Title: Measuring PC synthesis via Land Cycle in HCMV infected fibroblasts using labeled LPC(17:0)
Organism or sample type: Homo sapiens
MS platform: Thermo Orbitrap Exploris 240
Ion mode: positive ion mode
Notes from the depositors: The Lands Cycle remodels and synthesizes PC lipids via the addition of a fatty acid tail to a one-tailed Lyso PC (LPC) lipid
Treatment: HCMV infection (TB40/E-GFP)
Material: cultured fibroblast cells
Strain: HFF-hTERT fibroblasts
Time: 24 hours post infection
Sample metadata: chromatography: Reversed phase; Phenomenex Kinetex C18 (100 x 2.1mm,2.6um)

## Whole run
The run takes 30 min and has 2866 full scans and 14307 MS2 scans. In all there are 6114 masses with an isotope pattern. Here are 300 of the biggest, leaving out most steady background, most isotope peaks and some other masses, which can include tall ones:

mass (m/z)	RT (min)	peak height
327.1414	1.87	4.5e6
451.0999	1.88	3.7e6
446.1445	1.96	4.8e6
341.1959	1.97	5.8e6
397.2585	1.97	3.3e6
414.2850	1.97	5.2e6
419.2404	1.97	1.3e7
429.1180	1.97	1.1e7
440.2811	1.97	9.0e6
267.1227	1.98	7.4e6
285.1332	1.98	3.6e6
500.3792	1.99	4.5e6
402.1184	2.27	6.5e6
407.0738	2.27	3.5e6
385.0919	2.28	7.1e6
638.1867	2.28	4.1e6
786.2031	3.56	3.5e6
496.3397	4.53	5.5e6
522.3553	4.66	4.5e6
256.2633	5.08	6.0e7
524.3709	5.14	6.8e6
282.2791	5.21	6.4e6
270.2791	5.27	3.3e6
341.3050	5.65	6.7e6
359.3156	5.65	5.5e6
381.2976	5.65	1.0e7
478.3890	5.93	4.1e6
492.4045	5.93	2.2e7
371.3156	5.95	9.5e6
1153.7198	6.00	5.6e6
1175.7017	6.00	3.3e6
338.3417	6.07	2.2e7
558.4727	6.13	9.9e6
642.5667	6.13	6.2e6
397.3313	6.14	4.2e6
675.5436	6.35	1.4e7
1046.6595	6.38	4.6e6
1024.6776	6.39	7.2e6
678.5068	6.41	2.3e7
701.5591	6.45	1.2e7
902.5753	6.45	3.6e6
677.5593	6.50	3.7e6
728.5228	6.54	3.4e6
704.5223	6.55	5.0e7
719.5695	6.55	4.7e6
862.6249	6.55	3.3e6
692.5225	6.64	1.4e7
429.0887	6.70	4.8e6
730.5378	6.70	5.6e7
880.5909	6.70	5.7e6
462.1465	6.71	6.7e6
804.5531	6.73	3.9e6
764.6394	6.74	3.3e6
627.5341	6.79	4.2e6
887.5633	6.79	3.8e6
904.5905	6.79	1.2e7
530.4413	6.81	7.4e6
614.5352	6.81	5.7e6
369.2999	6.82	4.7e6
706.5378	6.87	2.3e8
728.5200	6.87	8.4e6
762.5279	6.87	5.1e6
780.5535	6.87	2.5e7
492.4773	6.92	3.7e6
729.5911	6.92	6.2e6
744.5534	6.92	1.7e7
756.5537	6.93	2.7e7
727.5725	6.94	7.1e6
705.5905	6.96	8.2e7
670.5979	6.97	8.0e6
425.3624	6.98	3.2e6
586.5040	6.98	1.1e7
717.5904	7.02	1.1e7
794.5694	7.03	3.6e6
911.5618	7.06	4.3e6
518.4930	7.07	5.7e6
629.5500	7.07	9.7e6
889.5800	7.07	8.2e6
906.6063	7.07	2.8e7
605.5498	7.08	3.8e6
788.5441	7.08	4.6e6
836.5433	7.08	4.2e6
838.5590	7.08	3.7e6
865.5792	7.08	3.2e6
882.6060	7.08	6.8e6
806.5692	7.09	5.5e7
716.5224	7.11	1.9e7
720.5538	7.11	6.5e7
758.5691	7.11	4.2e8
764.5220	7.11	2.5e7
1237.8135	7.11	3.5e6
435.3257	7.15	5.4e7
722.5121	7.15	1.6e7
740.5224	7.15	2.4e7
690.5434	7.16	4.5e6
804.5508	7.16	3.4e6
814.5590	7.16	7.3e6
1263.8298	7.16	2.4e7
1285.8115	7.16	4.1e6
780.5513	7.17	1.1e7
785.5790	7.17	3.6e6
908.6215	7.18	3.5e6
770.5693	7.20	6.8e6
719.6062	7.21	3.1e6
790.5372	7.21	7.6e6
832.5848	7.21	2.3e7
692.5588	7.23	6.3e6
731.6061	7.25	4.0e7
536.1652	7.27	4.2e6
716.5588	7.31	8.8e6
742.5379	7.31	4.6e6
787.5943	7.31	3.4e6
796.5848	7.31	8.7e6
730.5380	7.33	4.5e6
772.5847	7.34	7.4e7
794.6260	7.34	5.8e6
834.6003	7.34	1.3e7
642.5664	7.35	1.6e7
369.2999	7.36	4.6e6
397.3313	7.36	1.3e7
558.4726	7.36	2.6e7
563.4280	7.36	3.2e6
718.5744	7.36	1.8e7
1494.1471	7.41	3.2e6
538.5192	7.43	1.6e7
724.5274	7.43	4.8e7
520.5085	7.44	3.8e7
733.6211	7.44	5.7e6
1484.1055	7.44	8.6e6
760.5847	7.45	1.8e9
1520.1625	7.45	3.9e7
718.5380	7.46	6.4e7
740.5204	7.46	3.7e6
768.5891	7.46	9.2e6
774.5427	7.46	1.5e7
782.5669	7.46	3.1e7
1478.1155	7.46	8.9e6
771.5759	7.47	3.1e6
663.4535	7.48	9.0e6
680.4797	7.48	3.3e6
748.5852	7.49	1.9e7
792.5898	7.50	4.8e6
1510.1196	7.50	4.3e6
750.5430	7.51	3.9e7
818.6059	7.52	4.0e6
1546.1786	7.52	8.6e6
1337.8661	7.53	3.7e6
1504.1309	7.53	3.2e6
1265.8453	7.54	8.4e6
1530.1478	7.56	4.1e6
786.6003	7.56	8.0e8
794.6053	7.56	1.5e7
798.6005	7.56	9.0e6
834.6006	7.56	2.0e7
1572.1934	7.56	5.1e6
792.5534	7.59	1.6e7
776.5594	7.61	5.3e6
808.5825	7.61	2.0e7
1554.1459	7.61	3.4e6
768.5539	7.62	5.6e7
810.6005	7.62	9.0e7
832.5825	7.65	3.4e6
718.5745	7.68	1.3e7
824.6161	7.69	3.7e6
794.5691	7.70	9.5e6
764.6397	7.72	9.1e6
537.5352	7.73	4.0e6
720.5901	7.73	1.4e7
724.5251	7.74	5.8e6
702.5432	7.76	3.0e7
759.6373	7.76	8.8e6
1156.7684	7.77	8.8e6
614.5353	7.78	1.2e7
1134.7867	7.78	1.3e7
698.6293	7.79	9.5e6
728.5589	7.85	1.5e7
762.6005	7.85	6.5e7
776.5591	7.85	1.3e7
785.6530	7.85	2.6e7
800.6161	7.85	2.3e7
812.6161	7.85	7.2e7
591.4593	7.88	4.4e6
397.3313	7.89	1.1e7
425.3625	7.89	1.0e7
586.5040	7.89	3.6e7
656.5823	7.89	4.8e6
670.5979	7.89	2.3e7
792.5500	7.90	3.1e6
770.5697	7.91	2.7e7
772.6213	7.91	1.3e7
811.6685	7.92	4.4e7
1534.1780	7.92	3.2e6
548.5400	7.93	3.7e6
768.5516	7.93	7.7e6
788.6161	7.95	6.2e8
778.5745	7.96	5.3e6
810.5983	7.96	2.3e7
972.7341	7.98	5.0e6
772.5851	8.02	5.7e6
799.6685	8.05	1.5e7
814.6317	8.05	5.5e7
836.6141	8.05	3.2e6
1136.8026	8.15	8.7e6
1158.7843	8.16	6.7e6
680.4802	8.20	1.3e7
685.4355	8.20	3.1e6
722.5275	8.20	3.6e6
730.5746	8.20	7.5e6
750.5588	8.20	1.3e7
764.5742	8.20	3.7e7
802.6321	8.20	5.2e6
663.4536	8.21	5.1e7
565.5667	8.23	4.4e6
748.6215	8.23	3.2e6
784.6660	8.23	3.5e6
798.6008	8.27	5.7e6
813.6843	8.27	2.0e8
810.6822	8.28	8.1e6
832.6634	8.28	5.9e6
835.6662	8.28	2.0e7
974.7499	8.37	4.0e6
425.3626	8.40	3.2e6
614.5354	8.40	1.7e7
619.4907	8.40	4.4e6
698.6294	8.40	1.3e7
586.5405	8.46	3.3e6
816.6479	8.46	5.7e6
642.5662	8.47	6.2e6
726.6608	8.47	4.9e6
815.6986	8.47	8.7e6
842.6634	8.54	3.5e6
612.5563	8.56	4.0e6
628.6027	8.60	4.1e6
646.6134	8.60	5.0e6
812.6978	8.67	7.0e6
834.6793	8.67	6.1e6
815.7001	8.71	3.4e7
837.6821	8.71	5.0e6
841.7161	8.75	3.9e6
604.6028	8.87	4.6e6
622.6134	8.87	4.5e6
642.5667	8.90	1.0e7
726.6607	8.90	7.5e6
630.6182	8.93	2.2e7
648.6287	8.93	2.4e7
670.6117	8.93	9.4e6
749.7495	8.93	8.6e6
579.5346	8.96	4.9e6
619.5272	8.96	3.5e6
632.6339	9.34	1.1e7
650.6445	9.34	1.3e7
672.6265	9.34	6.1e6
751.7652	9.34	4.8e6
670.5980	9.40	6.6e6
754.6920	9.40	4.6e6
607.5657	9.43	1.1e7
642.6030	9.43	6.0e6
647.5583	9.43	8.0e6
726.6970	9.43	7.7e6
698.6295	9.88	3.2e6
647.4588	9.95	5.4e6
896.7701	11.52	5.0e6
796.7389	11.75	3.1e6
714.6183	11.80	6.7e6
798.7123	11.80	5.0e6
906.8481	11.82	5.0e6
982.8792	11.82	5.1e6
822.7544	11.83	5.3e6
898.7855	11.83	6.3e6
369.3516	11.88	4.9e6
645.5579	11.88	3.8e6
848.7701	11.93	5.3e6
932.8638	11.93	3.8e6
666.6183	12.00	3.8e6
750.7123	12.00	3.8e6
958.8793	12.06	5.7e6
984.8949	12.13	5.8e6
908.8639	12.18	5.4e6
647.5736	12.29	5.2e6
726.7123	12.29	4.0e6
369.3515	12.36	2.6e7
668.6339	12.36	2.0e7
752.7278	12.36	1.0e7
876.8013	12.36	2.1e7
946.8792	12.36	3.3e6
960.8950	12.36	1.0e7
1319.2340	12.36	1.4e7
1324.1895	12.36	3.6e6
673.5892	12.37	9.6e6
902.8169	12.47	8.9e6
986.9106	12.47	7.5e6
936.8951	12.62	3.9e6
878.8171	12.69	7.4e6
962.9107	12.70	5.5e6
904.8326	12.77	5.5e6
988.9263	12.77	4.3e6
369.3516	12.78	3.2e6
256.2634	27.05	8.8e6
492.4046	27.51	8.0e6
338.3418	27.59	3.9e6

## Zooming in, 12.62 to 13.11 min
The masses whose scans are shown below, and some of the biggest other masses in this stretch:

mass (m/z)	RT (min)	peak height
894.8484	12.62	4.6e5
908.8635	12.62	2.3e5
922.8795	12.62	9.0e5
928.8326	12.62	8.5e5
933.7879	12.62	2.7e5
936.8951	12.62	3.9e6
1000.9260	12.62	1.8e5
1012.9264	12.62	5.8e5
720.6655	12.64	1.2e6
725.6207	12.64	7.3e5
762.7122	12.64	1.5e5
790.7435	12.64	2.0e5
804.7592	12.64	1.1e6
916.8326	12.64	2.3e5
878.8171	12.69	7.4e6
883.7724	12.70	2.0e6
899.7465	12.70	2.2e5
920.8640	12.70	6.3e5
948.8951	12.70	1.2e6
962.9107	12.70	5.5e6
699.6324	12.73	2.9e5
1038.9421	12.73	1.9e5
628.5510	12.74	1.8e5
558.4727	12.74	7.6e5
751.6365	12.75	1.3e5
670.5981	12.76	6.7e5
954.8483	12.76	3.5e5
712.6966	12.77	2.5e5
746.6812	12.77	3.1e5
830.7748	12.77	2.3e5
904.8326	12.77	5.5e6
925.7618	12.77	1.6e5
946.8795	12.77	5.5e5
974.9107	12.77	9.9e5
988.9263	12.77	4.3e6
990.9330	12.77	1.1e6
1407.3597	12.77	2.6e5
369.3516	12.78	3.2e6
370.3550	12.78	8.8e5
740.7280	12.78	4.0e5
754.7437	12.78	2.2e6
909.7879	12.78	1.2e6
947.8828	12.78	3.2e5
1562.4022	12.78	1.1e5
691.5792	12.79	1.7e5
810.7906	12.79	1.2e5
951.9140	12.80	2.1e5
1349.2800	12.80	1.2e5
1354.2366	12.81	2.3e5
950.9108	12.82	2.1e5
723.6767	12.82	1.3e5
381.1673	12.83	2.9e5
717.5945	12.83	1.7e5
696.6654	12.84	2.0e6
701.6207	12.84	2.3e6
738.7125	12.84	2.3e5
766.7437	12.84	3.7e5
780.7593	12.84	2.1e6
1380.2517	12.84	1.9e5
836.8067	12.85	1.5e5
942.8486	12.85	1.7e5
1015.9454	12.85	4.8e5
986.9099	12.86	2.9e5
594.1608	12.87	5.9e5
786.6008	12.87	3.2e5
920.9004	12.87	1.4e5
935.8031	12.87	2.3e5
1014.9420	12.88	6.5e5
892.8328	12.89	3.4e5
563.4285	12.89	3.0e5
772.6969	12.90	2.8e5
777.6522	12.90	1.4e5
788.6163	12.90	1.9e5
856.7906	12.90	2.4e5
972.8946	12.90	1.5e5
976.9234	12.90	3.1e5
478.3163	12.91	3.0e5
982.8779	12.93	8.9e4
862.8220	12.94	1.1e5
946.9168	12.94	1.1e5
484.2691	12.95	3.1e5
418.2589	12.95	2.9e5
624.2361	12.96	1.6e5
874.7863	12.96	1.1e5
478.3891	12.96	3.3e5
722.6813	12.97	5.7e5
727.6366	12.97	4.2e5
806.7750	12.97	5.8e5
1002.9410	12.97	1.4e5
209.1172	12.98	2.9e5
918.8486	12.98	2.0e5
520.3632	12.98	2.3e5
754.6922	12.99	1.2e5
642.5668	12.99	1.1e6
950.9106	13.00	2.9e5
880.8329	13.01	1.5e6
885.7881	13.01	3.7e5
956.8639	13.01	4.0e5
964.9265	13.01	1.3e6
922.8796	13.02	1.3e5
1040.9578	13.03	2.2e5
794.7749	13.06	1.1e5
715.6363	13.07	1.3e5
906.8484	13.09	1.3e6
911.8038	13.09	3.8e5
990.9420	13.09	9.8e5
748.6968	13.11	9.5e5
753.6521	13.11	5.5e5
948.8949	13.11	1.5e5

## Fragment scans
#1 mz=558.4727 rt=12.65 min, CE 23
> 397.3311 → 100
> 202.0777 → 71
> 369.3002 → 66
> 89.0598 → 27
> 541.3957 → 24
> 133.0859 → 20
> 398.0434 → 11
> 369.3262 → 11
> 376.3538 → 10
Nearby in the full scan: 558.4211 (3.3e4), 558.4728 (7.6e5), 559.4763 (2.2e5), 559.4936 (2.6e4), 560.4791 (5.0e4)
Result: Tentative composition C32H64NO6+.
Peaks: m/z 369.3002 C22H41O4+; m/z 397.3311 C24H45O4+

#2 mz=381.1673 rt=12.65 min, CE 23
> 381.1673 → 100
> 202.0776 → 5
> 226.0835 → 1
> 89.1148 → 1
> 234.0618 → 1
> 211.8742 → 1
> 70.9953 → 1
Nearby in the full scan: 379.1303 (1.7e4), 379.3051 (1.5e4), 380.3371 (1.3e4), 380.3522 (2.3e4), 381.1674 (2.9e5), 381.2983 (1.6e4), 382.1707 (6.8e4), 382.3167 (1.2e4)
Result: Tentative composition C21H26NaO5+. This ion alone may not settle the call.
Peaks: m/z 226.0835 C11H14O5+•; m/z 381.1673 C21H26NaO5+ precursor

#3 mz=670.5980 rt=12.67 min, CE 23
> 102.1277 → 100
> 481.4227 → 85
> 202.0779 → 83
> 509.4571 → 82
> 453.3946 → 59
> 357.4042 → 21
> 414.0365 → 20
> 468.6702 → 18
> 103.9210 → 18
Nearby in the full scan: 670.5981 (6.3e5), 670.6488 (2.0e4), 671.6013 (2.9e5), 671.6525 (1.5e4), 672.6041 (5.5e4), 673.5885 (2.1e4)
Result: Composition C40H80NO6+; not identified further.

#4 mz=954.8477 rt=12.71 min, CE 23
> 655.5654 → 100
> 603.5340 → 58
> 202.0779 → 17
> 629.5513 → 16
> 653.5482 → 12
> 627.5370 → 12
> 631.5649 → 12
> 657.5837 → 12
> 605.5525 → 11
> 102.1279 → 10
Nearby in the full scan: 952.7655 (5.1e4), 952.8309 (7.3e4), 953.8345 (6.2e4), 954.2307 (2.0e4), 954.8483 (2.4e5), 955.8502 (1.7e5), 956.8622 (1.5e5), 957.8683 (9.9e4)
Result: Composition C61H112NO6+; not identified further. Class: Glycerolipids.
Peaks: m/z 603.5340 C39H71O4+; m/z 605.5525 C42H71NO+•; m/z 629.5513 C41H73O4+; m/z 631.5649 C41H75O4+; m/z 653.5482 C43H73O4+; m/z 655.5654 C43H75O4+

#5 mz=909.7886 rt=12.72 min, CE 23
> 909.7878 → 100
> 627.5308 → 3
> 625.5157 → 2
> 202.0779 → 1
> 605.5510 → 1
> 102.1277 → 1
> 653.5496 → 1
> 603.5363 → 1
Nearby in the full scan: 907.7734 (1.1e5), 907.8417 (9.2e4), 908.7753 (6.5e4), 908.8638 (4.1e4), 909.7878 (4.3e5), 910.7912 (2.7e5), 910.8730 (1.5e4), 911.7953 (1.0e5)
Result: C57H106NaO6+; most likely C57H106O6 as [M+Na]+. No structure assigned.
Peaks: m/z 603.5363 C39H71O4+; m/z 605.5510 C39H73O4+; m/z 625.5157 C39H70NaO4+; m/z 627.5308 C39H72NaO4+; m/z 653.5496 C41H74NaO4+; m/z 909.7878 C57H106NaO6+ precursor

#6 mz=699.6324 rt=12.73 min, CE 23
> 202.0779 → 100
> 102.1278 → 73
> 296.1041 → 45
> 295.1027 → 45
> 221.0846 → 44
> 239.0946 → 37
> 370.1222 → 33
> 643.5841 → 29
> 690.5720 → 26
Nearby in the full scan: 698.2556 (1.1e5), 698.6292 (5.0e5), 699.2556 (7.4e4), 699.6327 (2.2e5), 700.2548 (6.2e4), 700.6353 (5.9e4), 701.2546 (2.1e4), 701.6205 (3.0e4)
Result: Tentative composition C42H84NO6+. The selected precursor is its M+1 isotope peak.

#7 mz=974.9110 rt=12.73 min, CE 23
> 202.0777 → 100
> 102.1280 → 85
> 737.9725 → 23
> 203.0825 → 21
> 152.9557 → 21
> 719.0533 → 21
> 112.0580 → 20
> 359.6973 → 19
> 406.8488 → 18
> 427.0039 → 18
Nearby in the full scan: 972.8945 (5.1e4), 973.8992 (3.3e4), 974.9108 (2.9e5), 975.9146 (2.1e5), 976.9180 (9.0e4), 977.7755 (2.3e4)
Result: Tentative composition C62H120NO6+.

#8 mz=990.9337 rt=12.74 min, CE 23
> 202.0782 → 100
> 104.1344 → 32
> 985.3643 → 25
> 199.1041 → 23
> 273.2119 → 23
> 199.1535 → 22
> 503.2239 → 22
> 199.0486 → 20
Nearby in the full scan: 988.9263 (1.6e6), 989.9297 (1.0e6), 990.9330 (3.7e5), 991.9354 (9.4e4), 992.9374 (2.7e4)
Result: Tentative composition C63H122NO6+. The selected precursor is its M+2 isotope peak.

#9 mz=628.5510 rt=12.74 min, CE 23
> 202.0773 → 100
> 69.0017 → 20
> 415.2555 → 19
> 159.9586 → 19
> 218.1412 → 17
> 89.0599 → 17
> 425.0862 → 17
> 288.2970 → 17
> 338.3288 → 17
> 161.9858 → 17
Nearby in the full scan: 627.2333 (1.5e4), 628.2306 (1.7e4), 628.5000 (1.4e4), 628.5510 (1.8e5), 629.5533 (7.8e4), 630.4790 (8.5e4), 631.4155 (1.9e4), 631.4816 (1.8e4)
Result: Tentative composition C37H74NO6+. This scan alone may not settle the call. Much of the strong signal is not assigned to this ion.

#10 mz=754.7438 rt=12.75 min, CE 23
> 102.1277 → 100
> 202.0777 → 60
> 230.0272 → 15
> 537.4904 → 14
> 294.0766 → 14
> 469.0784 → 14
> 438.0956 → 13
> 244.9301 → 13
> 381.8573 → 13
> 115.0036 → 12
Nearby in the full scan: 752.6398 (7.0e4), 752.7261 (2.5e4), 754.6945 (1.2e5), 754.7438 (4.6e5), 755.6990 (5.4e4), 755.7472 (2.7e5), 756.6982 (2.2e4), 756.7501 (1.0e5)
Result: Tentative composition C51H96NO2+.

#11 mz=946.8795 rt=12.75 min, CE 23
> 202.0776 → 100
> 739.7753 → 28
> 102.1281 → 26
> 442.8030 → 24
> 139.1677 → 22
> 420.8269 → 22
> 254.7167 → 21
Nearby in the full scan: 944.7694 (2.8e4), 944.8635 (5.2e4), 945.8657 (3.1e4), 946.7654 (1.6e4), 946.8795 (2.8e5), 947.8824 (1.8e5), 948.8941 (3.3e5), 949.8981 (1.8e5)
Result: Tentative composition C60H116NO6+.

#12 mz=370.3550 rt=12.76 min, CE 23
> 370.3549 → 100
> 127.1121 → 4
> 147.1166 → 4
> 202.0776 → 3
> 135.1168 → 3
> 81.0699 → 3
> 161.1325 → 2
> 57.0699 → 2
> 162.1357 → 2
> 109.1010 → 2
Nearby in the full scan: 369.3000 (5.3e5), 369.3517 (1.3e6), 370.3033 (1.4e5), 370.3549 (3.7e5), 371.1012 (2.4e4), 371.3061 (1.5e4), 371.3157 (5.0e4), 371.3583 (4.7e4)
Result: Composition C27H45+; not identified further. The selected precursor is its M+1 isotope peak.

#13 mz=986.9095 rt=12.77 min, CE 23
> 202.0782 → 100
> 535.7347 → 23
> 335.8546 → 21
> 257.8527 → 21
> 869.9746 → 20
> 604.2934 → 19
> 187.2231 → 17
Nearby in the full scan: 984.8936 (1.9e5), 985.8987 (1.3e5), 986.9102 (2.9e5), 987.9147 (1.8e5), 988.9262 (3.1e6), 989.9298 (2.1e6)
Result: Tentative composition C63H120NO6+. This scan alone may not settle the call.

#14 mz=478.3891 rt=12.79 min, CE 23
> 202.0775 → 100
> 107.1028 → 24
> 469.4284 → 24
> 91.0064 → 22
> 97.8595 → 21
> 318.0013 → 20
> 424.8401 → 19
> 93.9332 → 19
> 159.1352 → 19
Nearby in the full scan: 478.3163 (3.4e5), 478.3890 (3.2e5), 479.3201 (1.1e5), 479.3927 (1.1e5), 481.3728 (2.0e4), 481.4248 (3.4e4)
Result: Tentative composition C29H52NO4+. Much of the strong signal is not assigned to this ion. The spectrum may be mixed.

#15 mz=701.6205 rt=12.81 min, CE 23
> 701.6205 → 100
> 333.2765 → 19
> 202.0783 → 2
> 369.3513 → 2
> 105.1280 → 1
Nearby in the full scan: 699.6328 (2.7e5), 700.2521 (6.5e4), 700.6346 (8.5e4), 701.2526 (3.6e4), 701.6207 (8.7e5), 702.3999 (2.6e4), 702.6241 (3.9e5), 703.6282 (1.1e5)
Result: Tentatively the lipid CE 20:1 (C47H82O2, [M+Na]+). This ion alone may not settle the call.
Peaks: m/z 333.2765 C20H38NaO2+; m/z 369.3513 C27H45+; m/z 701.6205 C47H82NaO2+ precursor

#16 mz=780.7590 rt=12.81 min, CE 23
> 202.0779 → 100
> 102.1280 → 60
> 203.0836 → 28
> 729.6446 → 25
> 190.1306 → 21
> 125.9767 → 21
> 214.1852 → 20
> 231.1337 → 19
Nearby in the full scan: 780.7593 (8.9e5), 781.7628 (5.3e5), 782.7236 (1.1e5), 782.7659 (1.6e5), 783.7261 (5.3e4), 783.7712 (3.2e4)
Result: Tentative composition C53H98NO2+.

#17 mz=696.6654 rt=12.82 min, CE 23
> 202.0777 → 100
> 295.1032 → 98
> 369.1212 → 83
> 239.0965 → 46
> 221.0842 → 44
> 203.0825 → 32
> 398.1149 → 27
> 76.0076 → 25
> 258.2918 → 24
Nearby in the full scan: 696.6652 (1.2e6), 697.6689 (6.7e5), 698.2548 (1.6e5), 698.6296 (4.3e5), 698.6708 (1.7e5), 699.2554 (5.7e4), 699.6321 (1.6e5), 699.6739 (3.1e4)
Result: Comes out with scan 15, and the two masses fit one molecule, C47H82O2, as [M+Na]+ there and [M+NH4]+ here. The ion is then C47H86NO2+.

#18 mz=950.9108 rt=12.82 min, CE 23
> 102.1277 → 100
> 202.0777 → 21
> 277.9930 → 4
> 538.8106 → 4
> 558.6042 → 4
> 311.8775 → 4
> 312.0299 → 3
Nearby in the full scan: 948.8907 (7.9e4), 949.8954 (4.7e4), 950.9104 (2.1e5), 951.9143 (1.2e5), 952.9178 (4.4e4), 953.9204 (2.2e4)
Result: Tentative composition C60H120NO6+.

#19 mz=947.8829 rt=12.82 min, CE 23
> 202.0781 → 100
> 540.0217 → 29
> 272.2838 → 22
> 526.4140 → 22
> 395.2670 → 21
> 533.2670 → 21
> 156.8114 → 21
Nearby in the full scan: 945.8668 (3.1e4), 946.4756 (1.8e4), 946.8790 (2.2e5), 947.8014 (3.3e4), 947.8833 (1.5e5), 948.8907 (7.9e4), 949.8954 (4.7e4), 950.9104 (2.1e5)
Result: Tentative composition C60H116NO6+. The selected precursor is its M+1 isotope peak.

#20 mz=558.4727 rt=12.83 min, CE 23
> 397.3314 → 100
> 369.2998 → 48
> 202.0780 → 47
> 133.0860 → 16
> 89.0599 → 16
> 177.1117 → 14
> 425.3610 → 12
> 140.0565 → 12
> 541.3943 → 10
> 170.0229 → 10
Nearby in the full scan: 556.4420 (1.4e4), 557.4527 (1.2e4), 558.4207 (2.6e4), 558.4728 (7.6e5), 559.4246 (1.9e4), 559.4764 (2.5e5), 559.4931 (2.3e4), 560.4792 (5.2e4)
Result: Tentative composition C32H64NO6+.
Peaks: m/z 369.2998 C22H41O4+; m/z 397.3314 C24H45O4+

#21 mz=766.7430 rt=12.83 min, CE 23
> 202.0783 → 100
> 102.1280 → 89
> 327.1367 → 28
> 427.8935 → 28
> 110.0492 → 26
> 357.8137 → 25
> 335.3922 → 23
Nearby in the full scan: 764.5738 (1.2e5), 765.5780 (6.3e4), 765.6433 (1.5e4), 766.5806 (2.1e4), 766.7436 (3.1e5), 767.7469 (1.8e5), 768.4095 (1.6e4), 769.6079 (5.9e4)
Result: Tentative composition C52H96NO2+.

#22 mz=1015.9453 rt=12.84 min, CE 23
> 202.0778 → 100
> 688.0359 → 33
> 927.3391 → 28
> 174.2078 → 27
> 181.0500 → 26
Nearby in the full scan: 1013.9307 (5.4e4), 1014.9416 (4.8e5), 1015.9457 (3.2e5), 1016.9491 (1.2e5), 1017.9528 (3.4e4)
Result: Tentative composition C65H124NO6+.

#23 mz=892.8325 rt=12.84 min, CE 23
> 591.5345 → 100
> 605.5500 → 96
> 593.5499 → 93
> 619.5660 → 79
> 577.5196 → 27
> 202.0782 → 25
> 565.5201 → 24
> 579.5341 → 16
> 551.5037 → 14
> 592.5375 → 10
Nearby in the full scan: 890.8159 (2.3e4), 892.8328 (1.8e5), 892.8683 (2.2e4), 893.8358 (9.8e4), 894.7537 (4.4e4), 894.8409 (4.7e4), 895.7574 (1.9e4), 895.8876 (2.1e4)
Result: Lipid: TG 53:1 (C56H106O6, [M+NH4]+). Sum composition; the individual chains are not resolved.
Peaks: m/z 551.5037 C35H67O4+; m/z 565.5201 C36H69O4+; m/z 577.5196 C37H69O4+; m/z 579.5341 C37H71O4+; m/z 591.5345 C38H71O4+; m/z 593.5499 C38H73O4+; m/z 605.5500 C39H73O4+; m/z 619.5660 C40H75O4+

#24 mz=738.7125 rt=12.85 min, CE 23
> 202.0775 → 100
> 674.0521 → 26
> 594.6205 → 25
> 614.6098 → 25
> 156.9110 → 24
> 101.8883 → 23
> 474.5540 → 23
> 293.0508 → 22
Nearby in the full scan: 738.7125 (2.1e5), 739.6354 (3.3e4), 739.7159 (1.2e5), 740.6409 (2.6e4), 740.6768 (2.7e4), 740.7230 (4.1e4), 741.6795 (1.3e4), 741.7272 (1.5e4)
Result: Tentative composition C50H92NO2+. This scan alone may not settle the call. Much of the strong signal is not assigned to this ion.

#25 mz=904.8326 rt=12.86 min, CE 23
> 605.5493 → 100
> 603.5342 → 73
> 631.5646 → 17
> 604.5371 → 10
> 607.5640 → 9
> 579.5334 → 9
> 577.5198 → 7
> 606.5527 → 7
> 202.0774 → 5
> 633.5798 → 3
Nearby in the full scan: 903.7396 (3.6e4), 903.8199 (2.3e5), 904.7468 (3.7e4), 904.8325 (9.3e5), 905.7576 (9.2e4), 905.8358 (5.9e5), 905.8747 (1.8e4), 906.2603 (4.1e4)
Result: Elutes with scan 5, and together they fit one molecule, C57H106O6, as [M+Na]+ there and [M+NH4]+ here. [M+NH4]+ of TG 54:2, C57H106O6 (rule-based lipid annotation). Only the total of carbons and double bonds is known.
Peaks: m/z 577.5198 C37H69O4+; m/z 579.5334 C37H71O4+; m/z 603.5342 C39H71O4+; m/z 605.5493 C39H73O4+; m/z 607.5640 C39H75O4+; m/z 631.5646 C41H75O4+

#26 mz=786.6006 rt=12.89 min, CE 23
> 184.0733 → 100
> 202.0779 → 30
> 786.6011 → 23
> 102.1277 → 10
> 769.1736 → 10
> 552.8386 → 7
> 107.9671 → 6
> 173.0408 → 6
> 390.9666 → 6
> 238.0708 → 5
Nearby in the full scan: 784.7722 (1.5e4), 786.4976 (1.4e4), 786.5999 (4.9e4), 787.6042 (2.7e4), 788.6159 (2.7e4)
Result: Level 3: PC 36:2 | C44H84NO8P | [M+H]+. Only the total of carbons and double bonds is known.
Peaks: m/z 102.1277 C6H16N+; m/z 184.0733 C5H15NO4P+; m/z 238.0708 C11H12NO5+; m/z 786.6011 C44H85NO8P+ precursor

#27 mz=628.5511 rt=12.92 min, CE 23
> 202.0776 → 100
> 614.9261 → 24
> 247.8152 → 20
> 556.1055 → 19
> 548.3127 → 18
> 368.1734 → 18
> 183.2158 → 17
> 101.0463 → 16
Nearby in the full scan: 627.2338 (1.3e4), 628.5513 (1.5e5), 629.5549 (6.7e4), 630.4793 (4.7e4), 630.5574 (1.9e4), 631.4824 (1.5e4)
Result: Tentative composition C37H74NO6+. Much of the strong signal is not assigned to this ion.

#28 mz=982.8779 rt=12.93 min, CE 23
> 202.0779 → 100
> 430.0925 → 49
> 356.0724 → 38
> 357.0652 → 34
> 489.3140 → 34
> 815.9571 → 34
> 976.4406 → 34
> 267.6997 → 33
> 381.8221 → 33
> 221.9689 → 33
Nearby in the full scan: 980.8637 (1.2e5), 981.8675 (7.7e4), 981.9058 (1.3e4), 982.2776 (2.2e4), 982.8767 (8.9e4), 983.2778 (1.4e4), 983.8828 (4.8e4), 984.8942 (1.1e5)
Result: Composition C63H116NO6+; not identified further. This scan alone may not settle the call. Much of the strong signal is not assigned to this ion.

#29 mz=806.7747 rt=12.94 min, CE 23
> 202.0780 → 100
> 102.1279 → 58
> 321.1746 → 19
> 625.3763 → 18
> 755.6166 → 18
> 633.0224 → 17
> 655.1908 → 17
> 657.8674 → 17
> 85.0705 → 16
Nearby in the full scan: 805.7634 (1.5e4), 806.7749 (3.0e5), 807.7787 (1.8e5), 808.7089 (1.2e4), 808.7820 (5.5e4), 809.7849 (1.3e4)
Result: Tentative composition C55H100NO2+.

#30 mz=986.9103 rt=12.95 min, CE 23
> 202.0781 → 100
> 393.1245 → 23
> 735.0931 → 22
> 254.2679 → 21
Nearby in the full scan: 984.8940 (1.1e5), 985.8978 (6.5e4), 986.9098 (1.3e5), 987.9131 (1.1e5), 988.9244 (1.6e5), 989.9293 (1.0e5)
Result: C63H120NO6+; most likely C63H116O6 as [M+NH4]+. No structure assigned.

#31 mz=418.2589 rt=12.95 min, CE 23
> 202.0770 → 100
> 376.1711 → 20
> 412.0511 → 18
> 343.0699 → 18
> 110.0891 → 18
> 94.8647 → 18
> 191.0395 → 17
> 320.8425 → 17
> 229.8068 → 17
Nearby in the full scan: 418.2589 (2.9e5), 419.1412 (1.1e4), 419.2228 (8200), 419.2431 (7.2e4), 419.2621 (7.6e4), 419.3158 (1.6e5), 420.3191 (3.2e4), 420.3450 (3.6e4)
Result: Tentative composition C24H36NO5+. Much of the strong signal is not assigned to this ion.

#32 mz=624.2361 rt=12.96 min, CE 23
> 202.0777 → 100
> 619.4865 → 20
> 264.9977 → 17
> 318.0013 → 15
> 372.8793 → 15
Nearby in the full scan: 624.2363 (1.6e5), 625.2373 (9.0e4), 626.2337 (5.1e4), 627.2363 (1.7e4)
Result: Ranked ion formulas (unconfirmed): C33H39NO9P+, score 0.20; C34H39ClNO8+, score 0.16.

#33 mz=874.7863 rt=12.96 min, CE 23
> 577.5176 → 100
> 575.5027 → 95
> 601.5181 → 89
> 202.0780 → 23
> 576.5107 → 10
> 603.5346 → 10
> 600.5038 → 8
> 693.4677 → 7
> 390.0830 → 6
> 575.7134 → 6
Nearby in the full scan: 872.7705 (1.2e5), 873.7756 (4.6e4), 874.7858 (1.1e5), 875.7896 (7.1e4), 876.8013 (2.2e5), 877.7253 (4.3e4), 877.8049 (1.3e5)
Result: [M+NH4]+ of TG 52:3, C55H100O6 (rule-based lipid annotation). Sum composition; the individual chains are not resolved.
Peaks: m/z 575.5027 C37H67O4+; m/z 576.5107 C37H68O4+•; m/z 577.5176 C37H69O4+; m/z 601.5181 C39H69O4+; m/z 603.5346 C39H71O4+

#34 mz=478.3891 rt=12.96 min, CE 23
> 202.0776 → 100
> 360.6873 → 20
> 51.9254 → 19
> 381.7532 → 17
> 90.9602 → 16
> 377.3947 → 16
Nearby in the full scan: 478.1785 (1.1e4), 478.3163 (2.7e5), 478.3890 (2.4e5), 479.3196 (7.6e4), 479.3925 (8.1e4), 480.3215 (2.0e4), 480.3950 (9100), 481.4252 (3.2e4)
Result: Tentative composition C29H52NO4+. The spectrum may be mixed.

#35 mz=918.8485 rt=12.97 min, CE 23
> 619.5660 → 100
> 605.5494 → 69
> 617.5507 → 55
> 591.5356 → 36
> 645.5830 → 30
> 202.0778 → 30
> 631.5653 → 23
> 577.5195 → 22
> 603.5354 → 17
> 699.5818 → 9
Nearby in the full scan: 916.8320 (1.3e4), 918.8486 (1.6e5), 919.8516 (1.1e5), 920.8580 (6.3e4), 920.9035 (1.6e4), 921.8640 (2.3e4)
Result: triacylglycerol; TG 55:2; C58H108O6; [M+NH4]+. Only the total of carbons and double bonds is known.
Peaks: m/z 577.5195 C37H69O4+; m/z 591.5356 C38H71O4+; m/z 603.5354 C39H71O4+; m/z 605.5494 C39H73O4+; m/z 617.5507 C40H73O4+; m/z 619.5660 C40H75O4+; m/z 631.5653 C41H75O4+; m/z 645.5830 C42H77O4+

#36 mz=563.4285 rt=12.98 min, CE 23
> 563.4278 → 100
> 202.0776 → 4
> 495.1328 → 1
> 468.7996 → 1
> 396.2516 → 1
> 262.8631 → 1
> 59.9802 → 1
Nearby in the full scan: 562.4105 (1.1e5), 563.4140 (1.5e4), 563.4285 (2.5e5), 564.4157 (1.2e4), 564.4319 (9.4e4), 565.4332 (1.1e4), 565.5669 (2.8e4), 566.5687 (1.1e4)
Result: Composition C32H60NaO6+; not identified further. This ion alone may not settle the call.

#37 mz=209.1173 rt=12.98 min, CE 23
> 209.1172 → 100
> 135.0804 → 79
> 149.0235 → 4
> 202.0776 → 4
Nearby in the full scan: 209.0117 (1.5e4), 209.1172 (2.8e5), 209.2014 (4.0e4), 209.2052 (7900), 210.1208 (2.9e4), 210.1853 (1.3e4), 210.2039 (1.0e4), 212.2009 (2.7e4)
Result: C12H17O3+; most likely C12H16O3 as [M+H]+. No structure assigned.
Peaks: m/z 135.0804 C9H11O+ (loss of C3H6O2); m/z 209.1172 C12H17O3+ precursor

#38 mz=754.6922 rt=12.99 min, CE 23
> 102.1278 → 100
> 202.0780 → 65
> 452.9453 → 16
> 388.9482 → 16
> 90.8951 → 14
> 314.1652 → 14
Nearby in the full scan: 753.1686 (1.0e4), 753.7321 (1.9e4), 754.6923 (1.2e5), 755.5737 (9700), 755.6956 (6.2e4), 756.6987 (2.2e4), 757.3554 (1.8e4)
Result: Tentative composition C46H92NO6+.

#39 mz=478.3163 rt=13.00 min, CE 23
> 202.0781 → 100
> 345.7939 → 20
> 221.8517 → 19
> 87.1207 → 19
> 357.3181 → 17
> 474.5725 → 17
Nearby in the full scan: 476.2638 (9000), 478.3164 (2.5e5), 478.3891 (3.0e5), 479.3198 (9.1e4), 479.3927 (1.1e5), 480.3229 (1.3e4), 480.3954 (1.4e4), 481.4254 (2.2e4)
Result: Ranked ion formulas (unconfirmed): C27H44NO6+, score 0.17. The spectrum may be mixed.

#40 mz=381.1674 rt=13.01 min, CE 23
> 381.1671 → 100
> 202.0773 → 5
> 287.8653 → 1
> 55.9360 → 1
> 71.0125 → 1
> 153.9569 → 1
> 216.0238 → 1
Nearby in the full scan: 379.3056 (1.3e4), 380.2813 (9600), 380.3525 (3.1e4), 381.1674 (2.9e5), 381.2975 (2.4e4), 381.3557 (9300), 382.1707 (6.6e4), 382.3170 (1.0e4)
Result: Tentative composition C21H26NaO5+. This ion alone may not settle the call.
Peaks: m/z 71.0125 C3H3O2+; m/z 381.1671 C21H26NaO5+ precursor

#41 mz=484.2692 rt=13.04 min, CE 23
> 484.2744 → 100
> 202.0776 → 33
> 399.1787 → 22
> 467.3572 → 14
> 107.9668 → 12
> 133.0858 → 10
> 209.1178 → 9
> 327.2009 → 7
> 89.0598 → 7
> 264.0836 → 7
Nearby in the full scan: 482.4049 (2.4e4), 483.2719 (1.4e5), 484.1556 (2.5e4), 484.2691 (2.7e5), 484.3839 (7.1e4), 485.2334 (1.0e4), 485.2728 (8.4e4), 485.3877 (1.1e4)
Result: Not annotated.

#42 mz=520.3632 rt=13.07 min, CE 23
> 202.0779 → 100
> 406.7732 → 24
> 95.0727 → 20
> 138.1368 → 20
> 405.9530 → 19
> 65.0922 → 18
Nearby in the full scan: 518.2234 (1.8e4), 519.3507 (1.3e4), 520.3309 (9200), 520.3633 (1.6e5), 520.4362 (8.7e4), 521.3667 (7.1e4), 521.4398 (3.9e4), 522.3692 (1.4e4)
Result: Tentative composition C30H50NO6+.

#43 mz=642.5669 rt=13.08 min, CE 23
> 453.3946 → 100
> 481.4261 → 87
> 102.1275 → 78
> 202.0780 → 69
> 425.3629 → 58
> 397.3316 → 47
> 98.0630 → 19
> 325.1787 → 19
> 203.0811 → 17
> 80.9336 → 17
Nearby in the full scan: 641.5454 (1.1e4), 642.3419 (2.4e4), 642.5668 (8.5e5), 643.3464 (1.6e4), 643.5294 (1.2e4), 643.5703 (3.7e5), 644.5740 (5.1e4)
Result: Composition C38H76NO6+; not identified further. Class: Glycerolipids.
Peaks: m/z 397.3316 C24H45O4+; m/z 425.3629 C26H49O4+; m/z 453.3946 C28H53O4+; m/z 481.4261 C30H57O4+

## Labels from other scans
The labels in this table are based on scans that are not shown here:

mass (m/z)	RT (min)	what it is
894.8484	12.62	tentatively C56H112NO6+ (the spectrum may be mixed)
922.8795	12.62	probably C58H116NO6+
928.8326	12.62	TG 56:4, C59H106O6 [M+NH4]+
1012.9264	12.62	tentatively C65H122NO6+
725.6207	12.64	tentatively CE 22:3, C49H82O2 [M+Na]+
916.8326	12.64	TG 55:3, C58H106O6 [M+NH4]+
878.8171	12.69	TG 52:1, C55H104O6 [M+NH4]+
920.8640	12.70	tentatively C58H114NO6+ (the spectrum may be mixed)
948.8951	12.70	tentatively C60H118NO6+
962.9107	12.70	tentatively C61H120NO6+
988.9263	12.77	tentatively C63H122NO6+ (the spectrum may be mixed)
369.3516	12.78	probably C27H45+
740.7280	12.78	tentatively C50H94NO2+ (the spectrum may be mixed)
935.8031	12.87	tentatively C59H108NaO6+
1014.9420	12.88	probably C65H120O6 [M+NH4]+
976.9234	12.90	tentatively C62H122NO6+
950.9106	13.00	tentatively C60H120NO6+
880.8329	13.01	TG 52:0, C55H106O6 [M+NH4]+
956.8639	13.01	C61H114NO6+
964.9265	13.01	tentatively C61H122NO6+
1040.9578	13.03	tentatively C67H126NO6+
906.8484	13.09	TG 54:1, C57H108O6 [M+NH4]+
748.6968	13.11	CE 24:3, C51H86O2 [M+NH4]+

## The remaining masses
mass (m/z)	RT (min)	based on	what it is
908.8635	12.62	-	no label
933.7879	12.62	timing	probably [M+Na]+ of the molecule that gives 928.8326 (TG 56:4)
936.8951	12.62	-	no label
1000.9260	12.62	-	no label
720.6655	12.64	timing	probably [M+NH4]+ of the molecule that gives 725.6207 (tentatively CE 22:3)
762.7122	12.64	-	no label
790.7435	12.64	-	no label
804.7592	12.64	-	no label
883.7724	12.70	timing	probably [M+Na]+ of the molecule that gives 878.8171 (TG 52:1)
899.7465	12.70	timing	probably [M+K]+ of the molecule that gives 878.8171 (TG 52:1)
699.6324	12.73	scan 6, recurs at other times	perhaps an isotope peak of C42H84NO6+ (perhaps background, or a peak's tail)
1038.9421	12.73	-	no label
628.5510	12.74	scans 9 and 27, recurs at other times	tentatively C37H74NO6+ (the spectrum may be mixed) (perhaps background, or a peak's tail)
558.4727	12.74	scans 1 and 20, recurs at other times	tentatively C32H64NO6+ (perhaps background, or a peak's tail)
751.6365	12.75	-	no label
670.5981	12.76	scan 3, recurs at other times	probably C40H80NO6+ (perhaps background, or a peak's tail)
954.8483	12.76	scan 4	C61H112NO6+
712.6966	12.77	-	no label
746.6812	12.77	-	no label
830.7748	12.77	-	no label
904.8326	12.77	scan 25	TG 54:2, C57H106O6 [M+NH4]+
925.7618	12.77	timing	probably [M+K]+ of the molecule that gives 904.8326 (TG 54:2)
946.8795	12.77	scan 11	tentatively C60H116NO6+
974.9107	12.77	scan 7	tentatively C62H120NO6+
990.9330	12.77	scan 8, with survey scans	probably an isotope peak of 988.9263
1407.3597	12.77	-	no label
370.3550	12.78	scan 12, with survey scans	probably an isotope peak of 369.3516
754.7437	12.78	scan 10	tentatively C51H96NO2+
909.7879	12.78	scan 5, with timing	probably [M+Na]+ of the molecule that gives 904.8326 (TG 54:2)
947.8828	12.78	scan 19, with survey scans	probably an isotope peak of 946.8795
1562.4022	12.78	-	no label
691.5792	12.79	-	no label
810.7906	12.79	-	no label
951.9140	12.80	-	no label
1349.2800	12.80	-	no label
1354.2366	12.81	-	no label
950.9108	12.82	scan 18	tentatively C60H120NO6+
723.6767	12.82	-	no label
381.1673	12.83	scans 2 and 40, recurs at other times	tentatively C21H26NaO5+ (perhaps background, or a peak's tail)
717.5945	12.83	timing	probably [M+K]+ of the molecule that gives 701.6207 (tentatively CE 20:1)
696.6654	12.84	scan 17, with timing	probably [M+NH4]+ of the molecule that gives 701.6207 (tentatively CE 20:1)
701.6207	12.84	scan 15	tentatively CE 20:1, C47H82O2 [M+Na]+
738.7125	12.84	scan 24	tentatively C50H92NO2+ (the spectrum may be mixed)
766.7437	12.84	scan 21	tentatively C52H96NO2+
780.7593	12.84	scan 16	tentatively C53H98NO2+
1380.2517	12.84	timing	probably [2M+Na]+ of the molecule that gives 701.6207 (tentatively CE 20:1)
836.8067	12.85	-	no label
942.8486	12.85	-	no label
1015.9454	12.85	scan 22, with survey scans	probably an isotope peak of 1014.9420
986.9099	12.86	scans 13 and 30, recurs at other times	probably C63H116O6 [M+NH4]+ (perhaps background, or a peak's tail)
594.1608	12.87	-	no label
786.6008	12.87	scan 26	PC 36:2, C44H84NO8P [M+H]+
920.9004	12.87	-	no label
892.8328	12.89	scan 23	TG 53:1, C56H106O6 [M+NH4]+
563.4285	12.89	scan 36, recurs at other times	probably C32H60NaO6+ (perhaps background, or a peak's tail)
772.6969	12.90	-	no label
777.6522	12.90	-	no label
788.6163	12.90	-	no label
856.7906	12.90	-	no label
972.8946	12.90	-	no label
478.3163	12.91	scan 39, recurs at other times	no label (perhaps background, or a peak's tail)
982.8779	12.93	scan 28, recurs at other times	probably C63H116NO6+ (the spectrum may be mixed) (perhaps background, or a peak's tail)
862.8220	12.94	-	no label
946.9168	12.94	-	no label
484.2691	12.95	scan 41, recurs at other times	no label (perhaps background, or a peak's tail)
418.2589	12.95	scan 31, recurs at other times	tentatively C24H36NO5+ (the spectrum may be mixed) (perhaps background, or a peak's tail)
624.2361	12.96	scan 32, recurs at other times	no label (perhaps background, or a peak's tail)
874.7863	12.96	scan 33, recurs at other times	TG 52:3, C55H100O6 [M+NH4]+ (perhaps background, or a peak's tail)
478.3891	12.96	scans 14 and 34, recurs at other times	tentatively C29H52NO4+ (the spectrum may be mixed) (perhaps background, or a peak's tail)
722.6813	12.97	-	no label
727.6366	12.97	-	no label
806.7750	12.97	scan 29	tentatively C55H100NO2+
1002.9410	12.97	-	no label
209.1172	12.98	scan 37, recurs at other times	probably C12H16O3 [M+H]+ (perhaps background, or a peak's tail)
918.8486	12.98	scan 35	TG 55:2, C58H108O6 [M+NH4]+
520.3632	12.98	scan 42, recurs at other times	tentatively C30H50NO6+ (perhaps background, or a peak's tail)
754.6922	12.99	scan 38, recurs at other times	tentatively C46H92NO6+ (perhaps background, or a peak's tail)
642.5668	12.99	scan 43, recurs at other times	C38H76NO6+ (perhaps background, or a peak's tail)
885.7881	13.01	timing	probably [M+Na]+ of the molecule that gives 880.8329 (TG 52:0)
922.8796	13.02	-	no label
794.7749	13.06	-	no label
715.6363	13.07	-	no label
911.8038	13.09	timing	probably [M+Na]+ of the molecule that gives 906.8484 (TG 54:1)
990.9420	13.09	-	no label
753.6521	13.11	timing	probably [M+Na]+ of the molecule that gives 748.6968 (CE 24:3)
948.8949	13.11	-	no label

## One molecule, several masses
- At 12.62 min, 2 masses probably come from one molecule, TG 56:4 (C59H106O6): 928.8326 [M+NH4]+ and 933.7879 [M+Na]+.
- At 12.64 min, 2 masses probably come from one molecule, tentatively CE 22:3 (C49H82O2): 725.6207 [M+Na]+ and 720.6655 [M+NH4]+.
- At 12.69 min, 3 masses probably come from one molecule, TG 52:1 (C55H104O6): 878.8171 [M+NH4]+, 883.7724 [M+Na]+ and 899.7465 [M+K]+.
- At 12.77 min, 3 masses probably come from one molecule, TG 54:2 (C57H106O6): 904.8326 [M+NH4]+, 909.7879 [M+Na]+ and 925.7618 [M+K]+.
- At 12.84 min, 4 masses probably come from one molecule, tentatively CE 20:1 (C47H82O2): 701.6207 [M+Na]+, 696.6654 [M+NH4]+, 717.5945 [M+K]+ and 1380.2517 [2M+Na]+.
- At 13.01 min, 2 masses probably come from one molecule, TG 52:0 (C55H106O6): 880.8329 [M+NH4]+ and 885.7881 [M+Na]+.
- At 13.09 min, 2 masses probably come from one molecule, TG 54:1 (C57H108O6): 906.8484 [M+NH4]+ and 911.8038 [M+Na]+.
- At 13.11 min, 2 masses probably come from one molecule, CE 24:3 (C51H86O2): 748.6968 [M+NH4]+ and 753.6521 [M+Na]+.